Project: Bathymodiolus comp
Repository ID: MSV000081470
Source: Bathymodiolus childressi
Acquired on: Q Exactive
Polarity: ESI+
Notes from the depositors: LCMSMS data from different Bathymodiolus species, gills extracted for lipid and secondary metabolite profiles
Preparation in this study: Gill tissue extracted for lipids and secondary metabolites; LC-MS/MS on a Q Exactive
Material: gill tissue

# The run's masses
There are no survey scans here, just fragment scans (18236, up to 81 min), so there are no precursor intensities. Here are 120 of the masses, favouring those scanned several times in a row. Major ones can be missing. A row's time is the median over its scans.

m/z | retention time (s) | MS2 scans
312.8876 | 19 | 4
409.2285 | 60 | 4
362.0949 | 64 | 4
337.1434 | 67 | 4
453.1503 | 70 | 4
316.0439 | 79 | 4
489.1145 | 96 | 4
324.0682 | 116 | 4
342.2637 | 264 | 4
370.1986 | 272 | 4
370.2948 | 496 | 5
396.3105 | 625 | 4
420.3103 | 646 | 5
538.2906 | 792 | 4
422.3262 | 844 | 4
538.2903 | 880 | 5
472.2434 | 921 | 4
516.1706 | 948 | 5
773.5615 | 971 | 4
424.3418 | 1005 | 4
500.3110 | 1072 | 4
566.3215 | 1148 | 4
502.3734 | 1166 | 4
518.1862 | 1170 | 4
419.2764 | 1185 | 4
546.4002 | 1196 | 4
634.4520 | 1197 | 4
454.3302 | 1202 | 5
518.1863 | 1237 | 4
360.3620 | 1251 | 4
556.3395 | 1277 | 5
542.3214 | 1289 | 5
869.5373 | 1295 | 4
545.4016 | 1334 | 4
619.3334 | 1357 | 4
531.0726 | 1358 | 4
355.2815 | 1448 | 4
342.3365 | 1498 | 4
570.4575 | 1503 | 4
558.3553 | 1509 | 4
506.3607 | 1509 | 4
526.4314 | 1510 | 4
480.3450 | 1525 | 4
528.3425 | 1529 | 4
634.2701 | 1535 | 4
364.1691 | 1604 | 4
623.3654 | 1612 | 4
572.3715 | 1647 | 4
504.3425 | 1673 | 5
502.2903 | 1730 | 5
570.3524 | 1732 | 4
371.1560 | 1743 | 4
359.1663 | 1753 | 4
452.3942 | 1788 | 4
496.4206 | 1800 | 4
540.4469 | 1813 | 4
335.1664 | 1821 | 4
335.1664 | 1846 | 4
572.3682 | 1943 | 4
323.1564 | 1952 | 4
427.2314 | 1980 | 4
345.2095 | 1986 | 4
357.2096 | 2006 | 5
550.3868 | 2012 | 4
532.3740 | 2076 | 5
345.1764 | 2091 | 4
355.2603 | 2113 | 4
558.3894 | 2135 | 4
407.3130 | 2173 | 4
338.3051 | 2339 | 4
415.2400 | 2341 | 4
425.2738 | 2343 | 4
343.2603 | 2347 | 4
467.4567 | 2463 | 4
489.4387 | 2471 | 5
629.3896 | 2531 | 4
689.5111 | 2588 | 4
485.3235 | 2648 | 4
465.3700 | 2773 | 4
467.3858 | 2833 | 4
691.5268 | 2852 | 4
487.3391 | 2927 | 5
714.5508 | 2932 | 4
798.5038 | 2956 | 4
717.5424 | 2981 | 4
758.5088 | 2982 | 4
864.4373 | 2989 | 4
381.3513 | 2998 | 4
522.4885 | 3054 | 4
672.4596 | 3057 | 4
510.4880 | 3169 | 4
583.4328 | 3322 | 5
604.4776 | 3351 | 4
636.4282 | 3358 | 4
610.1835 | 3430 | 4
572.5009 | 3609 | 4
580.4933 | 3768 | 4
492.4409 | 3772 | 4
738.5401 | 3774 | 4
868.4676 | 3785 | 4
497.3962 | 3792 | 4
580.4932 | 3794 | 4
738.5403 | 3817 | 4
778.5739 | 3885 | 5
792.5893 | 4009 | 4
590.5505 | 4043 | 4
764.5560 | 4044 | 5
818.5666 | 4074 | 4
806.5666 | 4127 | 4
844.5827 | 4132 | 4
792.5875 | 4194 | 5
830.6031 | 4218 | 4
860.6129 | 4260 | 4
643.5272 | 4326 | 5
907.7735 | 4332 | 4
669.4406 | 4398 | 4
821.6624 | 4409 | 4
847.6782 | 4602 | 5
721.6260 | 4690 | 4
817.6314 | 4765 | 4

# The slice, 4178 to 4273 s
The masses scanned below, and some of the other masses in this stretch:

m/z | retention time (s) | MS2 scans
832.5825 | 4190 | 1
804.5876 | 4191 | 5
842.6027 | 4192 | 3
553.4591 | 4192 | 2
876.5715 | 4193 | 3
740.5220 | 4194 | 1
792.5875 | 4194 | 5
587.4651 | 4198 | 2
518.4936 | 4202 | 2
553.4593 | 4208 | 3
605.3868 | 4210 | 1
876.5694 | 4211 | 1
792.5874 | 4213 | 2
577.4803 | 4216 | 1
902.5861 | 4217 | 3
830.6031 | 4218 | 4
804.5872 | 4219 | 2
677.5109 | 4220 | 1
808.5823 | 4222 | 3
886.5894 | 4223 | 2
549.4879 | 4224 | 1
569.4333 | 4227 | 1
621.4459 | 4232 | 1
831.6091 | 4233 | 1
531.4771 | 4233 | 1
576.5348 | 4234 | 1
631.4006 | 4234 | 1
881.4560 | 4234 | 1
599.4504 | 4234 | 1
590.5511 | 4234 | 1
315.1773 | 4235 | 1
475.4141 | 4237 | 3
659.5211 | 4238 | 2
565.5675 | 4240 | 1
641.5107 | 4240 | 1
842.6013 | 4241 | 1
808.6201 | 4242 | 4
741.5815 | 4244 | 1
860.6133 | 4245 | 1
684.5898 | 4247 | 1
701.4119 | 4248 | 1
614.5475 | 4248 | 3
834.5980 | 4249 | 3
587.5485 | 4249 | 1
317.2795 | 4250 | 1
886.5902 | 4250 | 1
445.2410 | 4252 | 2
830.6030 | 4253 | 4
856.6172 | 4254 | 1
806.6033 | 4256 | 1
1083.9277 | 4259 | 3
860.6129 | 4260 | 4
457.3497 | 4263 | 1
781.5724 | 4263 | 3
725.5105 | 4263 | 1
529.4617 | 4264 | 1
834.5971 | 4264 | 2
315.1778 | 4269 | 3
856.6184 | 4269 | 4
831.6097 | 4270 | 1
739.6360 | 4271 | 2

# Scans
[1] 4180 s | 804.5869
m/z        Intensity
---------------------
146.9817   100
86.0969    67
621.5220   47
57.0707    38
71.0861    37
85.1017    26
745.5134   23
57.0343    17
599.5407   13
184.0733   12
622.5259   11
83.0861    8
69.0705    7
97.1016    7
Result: Tentative composition C45H84NNaO7P+. This ion alone may not settle the call. (p = 0.56).
Annotated peaks:
57.0343 C3H5O+
57.0707 C4H9+
69.0705 C5H9+
71.0861 C5H11+
83.0861 C6H11+
85.1017 C6H13+
86.0969 C5H12N+
97.1016 C7H13+
146.9817 C2H5NaO4P+

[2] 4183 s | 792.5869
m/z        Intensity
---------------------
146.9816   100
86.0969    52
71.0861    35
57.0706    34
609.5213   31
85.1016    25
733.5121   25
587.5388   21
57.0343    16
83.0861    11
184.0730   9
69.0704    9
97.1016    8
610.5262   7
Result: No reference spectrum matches. No formula scored well. By mass alone: 97.1016 C7H13+, 86.0969 C5H12N+, 85.1016 C6H13+, 83.0861 C6H11+, 71.0861 C5H11+, 69.0704 C5H9+.

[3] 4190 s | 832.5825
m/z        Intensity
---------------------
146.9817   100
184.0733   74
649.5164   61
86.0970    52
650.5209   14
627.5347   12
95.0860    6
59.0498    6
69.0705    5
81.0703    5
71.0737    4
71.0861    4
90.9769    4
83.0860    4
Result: Tentative composition C46H84NNaO8P+. (p = 0.57). Class: Glycerophospholipids.
Annotated peaks:
59.0498 C3H7O+
69.0705 C5H9+
71.0861 C5H11+
81.0703 C6H9+
86.0970 C5H12N+
95.0860 C7H11+
146.9817 C2H5NaO4P+

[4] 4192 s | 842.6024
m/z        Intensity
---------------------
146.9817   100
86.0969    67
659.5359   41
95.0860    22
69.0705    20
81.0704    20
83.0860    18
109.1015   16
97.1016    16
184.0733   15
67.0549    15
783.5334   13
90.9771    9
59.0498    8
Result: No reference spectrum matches. No formula scored well. Losses from the precursor: C3H9N to 783.5334. By mass alone: 109.1015 C8H13+, 97.1016 C7H13+, 95.0860 C7H11+, 86.0969 C5H12N+, 83.0860 C6H11+, 81.0704 C6H9+, 69.0705 C5H9+, 67.0549 C5H7+, 59.0498 C3H7O+.

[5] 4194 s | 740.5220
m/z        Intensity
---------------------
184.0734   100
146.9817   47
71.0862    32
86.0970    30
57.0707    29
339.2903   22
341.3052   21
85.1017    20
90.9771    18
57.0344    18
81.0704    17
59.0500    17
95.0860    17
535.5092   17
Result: Tentative composition C41H75NO8P+. (p = 0.78).
Annotated peaks:
57.0344 C3H5O+
57.0707 C4H9+
59.0500 C3H7O+
71.0862 C5H11+
81.0704 C6H9+
85.1017 C6H13+
86.0970 C5H12N+
95.0860 C7H11+
184.0734 C5H15NO4P+
339.2903 C21H39O3+
341.3052 C21H41O3+
535.5092 C35H67O3+

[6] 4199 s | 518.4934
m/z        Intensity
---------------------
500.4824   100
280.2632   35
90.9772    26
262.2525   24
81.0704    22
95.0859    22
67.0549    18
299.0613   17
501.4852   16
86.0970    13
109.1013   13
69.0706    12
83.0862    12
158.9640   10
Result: Ion C34H64NO2+, likely [M+H-H2O]+ of C34H65NO3; structure open. (p = 0.92).
Annotated peaks:
67.0549 C5H7+
69.0706 C5H9+
81.0704 C6H9+
83.0862 C6H11+
86.0970 C5H12N+
95.0859 C7H11+
109.1013 C8H13+
500.4824 C34H62NO+ loss of H2O

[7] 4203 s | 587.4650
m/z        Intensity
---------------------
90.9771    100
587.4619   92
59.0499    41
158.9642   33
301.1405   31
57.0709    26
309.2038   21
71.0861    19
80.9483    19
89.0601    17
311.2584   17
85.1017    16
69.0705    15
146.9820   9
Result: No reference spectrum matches. No formula scored well. By mass alone: 89.0601 C4H9O2+, 85.1017 C6H13+, 71.0861 C5H11+, 69.0705 C5H9+, 59.0499 C3H7O+.

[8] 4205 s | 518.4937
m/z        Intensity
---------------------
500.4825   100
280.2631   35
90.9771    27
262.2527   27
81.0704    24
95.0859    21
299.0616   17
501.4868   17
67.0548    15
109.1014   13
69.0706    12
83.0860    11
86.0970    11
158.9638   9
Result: Ion C34H64NO2+, likely [M+H-H2O]+ of C34H65NO3; structure open. (p = 0.92).
Annotated peaks:
67.0548 C5H7+
69.0706 C5H9+
81.0704 C6H9+
83.0860 C6H11+
86.0970 C5H12N+
95.0859 C7H11+
109.1014 C8H13+
262.2527 C18H32N+
500.4825 C34H62NO+ loss of H2O

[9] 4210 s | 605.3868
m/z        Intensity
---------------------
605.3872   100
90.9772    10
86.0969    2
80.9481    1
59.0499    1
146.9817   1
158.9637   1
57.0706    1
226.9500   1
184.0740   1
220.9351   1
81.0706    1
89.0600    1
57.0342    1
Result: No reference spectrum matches. No formula scored well. By mass alone: 89.0600 C4H9O2+, 86.0969 C5H12N+, 81.0706 C6H9+.

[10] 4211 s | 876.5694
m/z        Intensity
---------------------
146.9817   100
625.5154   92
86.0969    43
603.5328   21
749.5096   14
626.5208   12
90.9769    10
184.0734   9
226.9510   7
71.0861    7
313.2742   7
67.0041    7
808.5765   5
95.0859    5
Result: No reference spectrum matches. No formula scored well. By mass alone: 95.0859 C7H11+, 86.0969 C5H12N+, 71.0861 C5H11+.

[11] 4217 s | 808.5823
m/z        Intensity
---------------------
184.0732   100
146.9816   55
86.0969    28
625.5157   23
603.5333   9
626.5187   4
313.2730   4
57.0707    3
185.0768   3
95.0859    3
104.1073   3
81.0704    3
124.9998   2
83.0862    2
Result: Tentative composition C44H84NNaO8P+. (p = 0.52).
Annotated peaks:
86.0969 C5H12N+
146.9816 C2H5NaO4P+
603.5333 C37H72NaO4+

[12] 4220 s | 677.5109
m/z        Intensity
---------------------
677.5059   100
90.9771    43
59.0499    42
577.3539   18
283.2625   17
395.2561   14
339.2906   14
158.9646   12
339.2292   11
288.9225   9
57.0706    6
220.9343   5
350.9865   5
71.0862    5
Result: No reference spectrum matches. No formula scored well. By mass alone: 71.0862 C5H11+.

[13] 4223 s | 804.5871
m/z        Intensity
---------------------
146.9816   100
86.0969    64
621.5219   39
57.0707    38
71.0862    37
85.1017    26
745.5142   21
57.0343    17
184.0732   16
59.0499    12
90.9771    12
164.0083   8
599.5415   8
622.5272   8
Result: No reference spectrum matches. No formula scored well. Losses from the precursor: C3H9N to 745.5142. By mass alone: 86.0969 C5H12N+, 85.1017 C6H13+, 71.0862 C5H11+.

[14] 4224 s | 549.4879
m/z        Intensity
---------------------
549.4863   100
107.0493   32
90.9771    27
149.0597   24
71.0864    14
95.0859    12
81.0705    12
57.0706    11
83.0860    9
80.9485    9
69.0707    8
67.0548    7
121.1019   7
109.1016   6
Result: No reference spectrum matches. No formula scored well. By mass alone: 121.1019 C9H13+, 109.1016 C8H13+, 107.0493 C7H7O+, 95.0859 C7H11+, 83.0860 C6H11+, 81.0705 C6H9+, 67.0548 C5H7+.

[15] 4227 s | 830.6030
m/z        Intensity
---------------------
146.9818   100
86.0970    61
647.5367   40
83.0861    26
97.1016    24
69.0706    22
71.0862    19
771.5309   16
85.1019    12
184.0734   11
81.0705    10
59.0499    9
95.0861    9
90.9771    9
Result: Tentative composition C47H86NNaO7P+. This ion alone may not settle the call. (p = 0.58).
Annotated peaks:
59.0499 C3H7O+
69.0706 C5H9+
71.0862 C5H11+
81.0705 C6H9+
83.0861 C6H11+
85.1019 C6H13+
86.0970 C5H12N+
95.0861 C7H11+
97.1016 C7H13+
146.9818 C2H5NaO4P+
771.5309 C44H77NaO7P+ loss of C3H9N

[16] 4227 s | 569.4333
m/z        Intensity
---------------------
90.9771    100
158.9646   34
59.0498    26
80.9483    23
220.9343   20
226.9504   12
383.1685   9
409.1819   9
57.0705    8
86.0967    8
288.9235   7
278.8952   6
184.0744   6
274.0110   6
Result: Ion formula C35H62KO3+; adduct and structure open. This ion alone may not settle the call.

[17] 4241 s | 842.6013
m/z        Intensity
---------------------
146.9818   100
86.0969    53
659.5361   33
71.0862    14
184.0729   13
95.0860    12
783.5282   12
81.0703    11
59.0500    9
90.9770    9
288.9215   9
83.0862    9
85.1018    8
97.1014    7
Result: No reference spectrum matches. No formula scored well. By mass alone: 97.1014 C7H13+, 95.0860 C7H11+, 86.0969 C5H12N+, 85.1018 C6H13+, 83.0862 C6H11+, 81.0703 C6H9+, 71.0862 C5H11+.

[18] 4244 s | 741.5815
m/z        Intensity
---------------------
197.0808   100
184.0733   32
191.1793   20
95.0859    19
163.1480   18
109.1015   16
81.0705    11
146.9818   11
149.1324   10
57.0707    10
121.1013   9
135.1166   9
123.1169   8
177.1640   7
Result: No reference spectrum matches. No formula scored well. By mass alone: 123.1169 C9H15+, 121.1013 C9H13+, 109.1015 C8H13+, 95.0859 C7H11+, 81.0705 C6H9+.

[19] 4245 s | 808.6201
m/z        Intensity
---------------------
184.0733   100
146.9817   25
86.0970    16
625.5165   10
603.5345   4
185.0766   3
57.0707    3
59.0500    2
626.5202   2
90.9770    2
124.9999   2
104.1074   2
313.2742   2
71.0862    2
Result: Tentative composition C47H87NO7P+.
Annotated peaks:
86.0970 C5H12N+
184.0733 C5H15NO4P+
603.5345 C39H71O4+
625.5165 C34H74O7P+

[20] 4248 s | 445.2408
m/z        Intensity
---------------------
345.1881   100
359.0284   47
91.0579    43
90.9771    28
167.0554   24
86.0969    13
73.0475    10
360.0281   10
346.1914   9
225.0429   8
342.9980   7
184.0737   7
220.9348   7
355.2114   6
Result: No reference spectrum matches. No formula scored well. By mass alone: 86.0969 C5H12N+.

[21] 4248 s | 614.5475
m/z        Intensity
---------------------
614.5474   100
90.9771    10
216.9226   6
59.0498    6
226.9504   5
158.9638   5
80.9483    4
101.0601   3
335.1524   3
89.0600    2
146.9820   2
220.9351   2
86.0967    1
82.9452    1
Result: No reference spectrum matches. No formula scored well. By mass alone: 101.0601 C5H9O2+, 89.0600 C4H9O2+, 86.0967 C5H12N+, 59.0498 C3H7O+.

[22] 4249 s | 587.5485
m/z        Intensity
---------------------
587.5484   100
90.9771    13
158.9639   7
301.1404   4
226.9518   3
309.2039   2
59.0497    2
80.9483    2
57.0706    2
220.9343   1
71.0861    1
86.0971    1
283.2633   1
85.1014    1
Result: Tentative composition C36H72N2NaO2+. This ion alone may not settle the call.

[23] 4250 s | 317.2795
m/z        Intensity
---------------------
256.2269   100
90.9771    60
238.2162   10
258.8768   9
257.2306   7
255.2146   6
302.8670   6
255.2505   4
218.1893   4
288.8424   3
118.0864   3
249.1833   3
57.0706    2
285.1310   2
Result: Tentative composition C17H37N2O3+. (p = 0.51).
Chance of each structure for C17H36N2O3 [M+H]+:
C[N+](C)([O-])CCCNC(=O)CCCCCCCCCCCO (in silico) (0.07)
CCCCCCCCCC(O)CC(=O)NCCC[N+](C)(C)[O-] (in silico) (0.03)
not listed (0.90)
Annotated peaks:
256.2269 C15H30NO2+ loss of C2H7NO

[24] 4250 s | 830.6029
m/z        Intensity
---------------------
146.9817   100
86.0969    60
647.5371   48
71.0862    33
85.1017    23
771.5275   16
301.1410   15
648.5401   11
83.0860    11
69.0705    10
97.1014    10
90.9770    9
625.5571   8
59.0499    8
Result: Tentative composition C47H86NNaO7P+. This ion alone may not settle the call. (p = 0.85).
Annotated peaks:
59.0499 C3H7O+
69.0705 C5H9+
71.0862 C5H11+
83.0860 C6H11+
85.1017 C6H13+
86.0969 C5H12N+
97.1014 C7H13+
146.9817 C2H5NaO4P+
625.5571 C42H73O3+

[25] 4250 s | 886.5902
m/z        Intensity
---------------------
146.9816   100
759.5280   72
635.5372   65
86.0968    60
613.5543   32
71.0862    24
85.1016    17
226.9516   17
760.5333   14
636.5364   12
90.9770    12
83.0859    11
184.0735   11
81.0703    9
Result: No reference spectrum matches. No formula scored well. By mass alone: 86.0968 C5H12N+, 85.1016 C6H13+, 83.0859 C6H11+, 81.0703 C6H9+, 71.0862 C5H11+.

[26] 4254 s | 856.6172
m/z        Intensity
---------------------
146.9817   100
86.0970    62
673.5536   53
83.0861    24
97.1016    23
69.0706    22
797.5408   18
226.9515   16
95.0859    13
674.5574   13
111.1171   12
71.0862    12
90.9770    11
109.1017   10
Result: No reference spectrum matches. No formula scored well. By mass alone: 111.1171 C8H15+, 109.1017 C8H13+, 97.1016 C7H13+, 95.0859 C7H11+, 86.0970 C5H12N+, 83.0861 C6H11+, 71.0862 C5H11+, 69.0706 C5H9+.

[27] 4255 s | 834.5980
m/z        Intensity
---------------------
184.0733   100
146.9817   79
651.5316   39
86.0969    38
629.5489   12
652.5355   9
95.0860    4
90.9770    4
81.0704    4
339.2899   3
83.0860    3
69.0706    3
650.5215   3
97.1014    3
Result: Ion formula C46H86NNaO8P+; adduct and structure open. (p = 0.90). Class: Glycerophospholipids.
Annotated peaks:
86.0969 C5H12N+
95.0860 C7H11+
146.9817 C2H5NaO4P+
629.5489 C39H74NaO4+

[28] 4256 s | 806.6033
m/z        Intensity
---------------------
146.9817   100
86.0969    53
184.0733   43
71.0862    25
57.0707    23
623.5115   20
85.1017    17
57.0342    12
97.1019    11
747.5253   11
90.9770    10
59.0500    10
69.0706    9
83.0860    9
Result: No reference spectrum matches. No formula scored well. By mass alone: 97.1019 C7H13+, 86.0969 C5H12N+, 85.1017 C6H13+, 83.0860 C6H11+, 71.0862 C5H11+, 69.0706 C5H9+.

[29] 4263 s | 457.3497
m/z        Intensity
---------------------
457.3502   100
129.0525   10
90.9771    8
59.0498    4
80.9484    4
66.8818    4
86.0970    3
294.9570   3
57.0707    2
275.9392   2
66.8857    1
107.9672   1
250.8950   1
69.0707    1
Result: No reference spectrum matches. No formula scored well. By mass alone: 86.0970 C5H12N+, 59.0498 C3H7O+.

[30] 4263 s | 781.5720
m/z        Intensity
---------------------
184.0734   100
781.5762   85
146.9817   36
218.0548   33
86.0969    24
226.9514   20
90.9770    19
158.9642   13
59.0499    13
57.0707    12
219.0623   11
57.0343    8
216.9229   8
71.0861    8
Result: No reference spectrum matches. No formula scored well. By mass alone: 86.0969 C5H12N+, 71.0861 C5H11+.

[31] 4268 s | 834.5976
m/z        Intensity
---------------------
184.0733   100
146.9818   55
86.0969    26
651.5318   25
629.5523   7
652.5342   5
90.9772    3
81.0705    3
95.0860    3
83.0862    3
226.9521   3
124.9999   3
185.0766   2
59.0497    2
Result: Lipid PC 40:6 (C48H84NO8P, [M+H]+); chains and positions are not fixed. (p = 0.94).
Annotated peaks:
86.0969 C5H12N+
184.0733 C5H15NO4P+
629.5523 C41H73O4+

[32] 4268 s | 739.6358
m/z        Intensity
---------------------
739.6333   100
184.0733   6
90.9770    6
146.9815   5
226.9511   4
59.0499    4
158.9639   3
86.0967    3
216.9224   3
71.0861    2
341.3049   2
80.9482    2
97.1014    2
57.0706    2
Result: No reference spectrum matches. No formula scored well. By mass alone: 97.1014 C7H13+, 86.0967 C5H12N+, 71.0861 C5H11+, 57.0706 C4H9+.

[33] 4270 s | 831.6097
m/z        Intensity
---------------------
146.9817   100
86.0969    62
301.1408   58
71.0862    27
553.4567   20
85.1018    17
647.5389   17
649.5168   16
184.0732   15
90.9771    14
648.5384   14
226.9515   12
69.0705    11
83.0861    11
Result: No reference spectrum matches. No formula scored well. By mass alone: 86.0969 C5H12N+, 85.1018 C6H13+, 83.0861 C6H11+, 71.0862 C5H11+, 69.0705 C5H9+.

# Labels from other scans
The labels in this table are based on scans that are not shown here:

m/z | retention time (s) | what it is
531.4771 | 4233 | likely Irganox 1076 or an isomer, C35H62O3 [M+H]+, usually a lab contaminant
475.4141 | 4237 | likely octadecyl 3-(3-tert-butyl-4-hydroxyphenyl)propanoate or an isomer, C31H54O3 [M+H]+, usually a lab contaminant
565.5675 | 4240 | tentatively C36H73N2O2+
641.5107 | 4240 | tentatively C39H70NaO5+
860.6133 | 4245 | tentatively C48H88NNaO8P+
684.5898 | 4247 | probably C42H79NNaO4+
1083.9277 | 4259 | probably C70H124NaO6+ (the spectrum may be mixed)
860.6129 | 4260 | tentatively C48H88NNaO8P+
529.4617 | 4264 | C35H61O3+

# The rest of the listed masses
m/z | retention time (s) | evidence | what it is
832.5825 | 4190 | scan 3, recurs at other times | tentatively C46H84NNaO8P+ (perhaps background, or a peak's tail)
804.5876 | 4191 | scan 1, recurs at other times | tentatively C45H84NNaO7P+ (perhaps background, or a peak's tail)
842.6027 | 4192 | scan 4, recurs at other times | unassigned (perhaps background, or a peak's tail)
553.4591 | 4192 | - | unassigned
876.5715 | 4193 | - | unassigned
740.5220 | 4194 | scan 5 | tentatively C41H75NO8P+
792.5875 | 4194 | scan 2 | unassigned
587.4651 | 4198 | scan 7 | unassigned
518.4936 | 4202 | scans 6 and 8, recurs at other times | probably C34H65NO3 [M+H-H2O]+ (perhaps background, or a peak's tail)
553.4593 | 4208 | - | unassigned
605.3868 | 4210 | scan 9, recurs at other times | unassigned (perhaps background, or a peak's tail)
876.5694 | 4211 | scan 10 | unassigned
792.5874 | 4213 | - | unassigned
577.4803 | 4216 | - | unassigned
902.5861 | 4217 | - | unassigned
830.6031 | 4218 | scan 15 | tentatively C47H86NNaO7P+
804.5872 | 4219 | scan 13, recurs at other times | unassigned (perhaps background, or a peak's tail)
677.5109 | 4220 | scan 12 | unassigned
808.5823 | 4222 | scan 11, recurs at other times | tentatively C44H84NNaO8P+ (perhaps background, or a peak's tail)
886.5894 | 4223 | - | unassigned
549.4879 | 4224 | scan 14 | unassigned
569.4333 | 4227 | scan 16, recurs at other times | probably C35H62KO3+ (perhaps background, or a peak's tail)
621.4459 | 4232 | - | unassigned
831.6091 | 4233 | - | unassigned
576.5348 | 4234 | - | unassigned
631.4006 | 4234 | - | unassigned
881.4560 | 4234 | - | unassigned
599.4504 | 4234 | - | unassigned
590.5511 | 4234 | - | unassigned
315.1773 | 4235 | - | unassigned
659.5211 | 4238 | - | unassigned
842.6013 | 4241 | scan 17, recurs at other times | unassigned (perhaps background, or a peak's tail)
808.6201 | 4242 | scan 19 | tentatively C47H87NO7P+
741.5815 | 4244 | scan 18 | unassigned
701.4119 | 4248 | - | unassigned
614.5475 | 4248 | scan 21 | unassigned
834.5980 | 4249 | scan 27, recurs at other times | C46H86NNaO8P+ (perhaps background, or a peak's tail)
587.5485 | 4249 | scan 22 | tentatively C36H72N2NaO2+
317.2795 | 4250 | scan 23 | tentatively C17H37N2O3+
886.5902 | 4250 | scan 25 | unassigned
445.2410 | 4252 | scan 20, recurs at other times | unassigned (perhaps background, or a peak's tail)
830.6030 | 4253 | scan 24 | tentatively C47H86NNaO7P+
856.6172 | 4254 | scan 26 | unassigned
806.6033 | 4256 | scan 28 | unassigned
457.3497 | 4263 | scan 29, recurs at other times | unassigned (perhaps background, or a peak's tail)
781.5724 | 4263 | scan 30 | unassigned
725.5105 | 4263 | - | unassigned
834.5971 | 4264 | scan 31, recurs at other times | PC 40:6, C48H84NO8P [M+H]+ (perhaps background, or a peak's tail)
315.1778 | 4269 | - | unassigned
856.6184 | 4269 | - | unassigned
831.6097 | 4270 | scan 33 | unassigned
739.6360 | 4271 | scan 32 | unassigned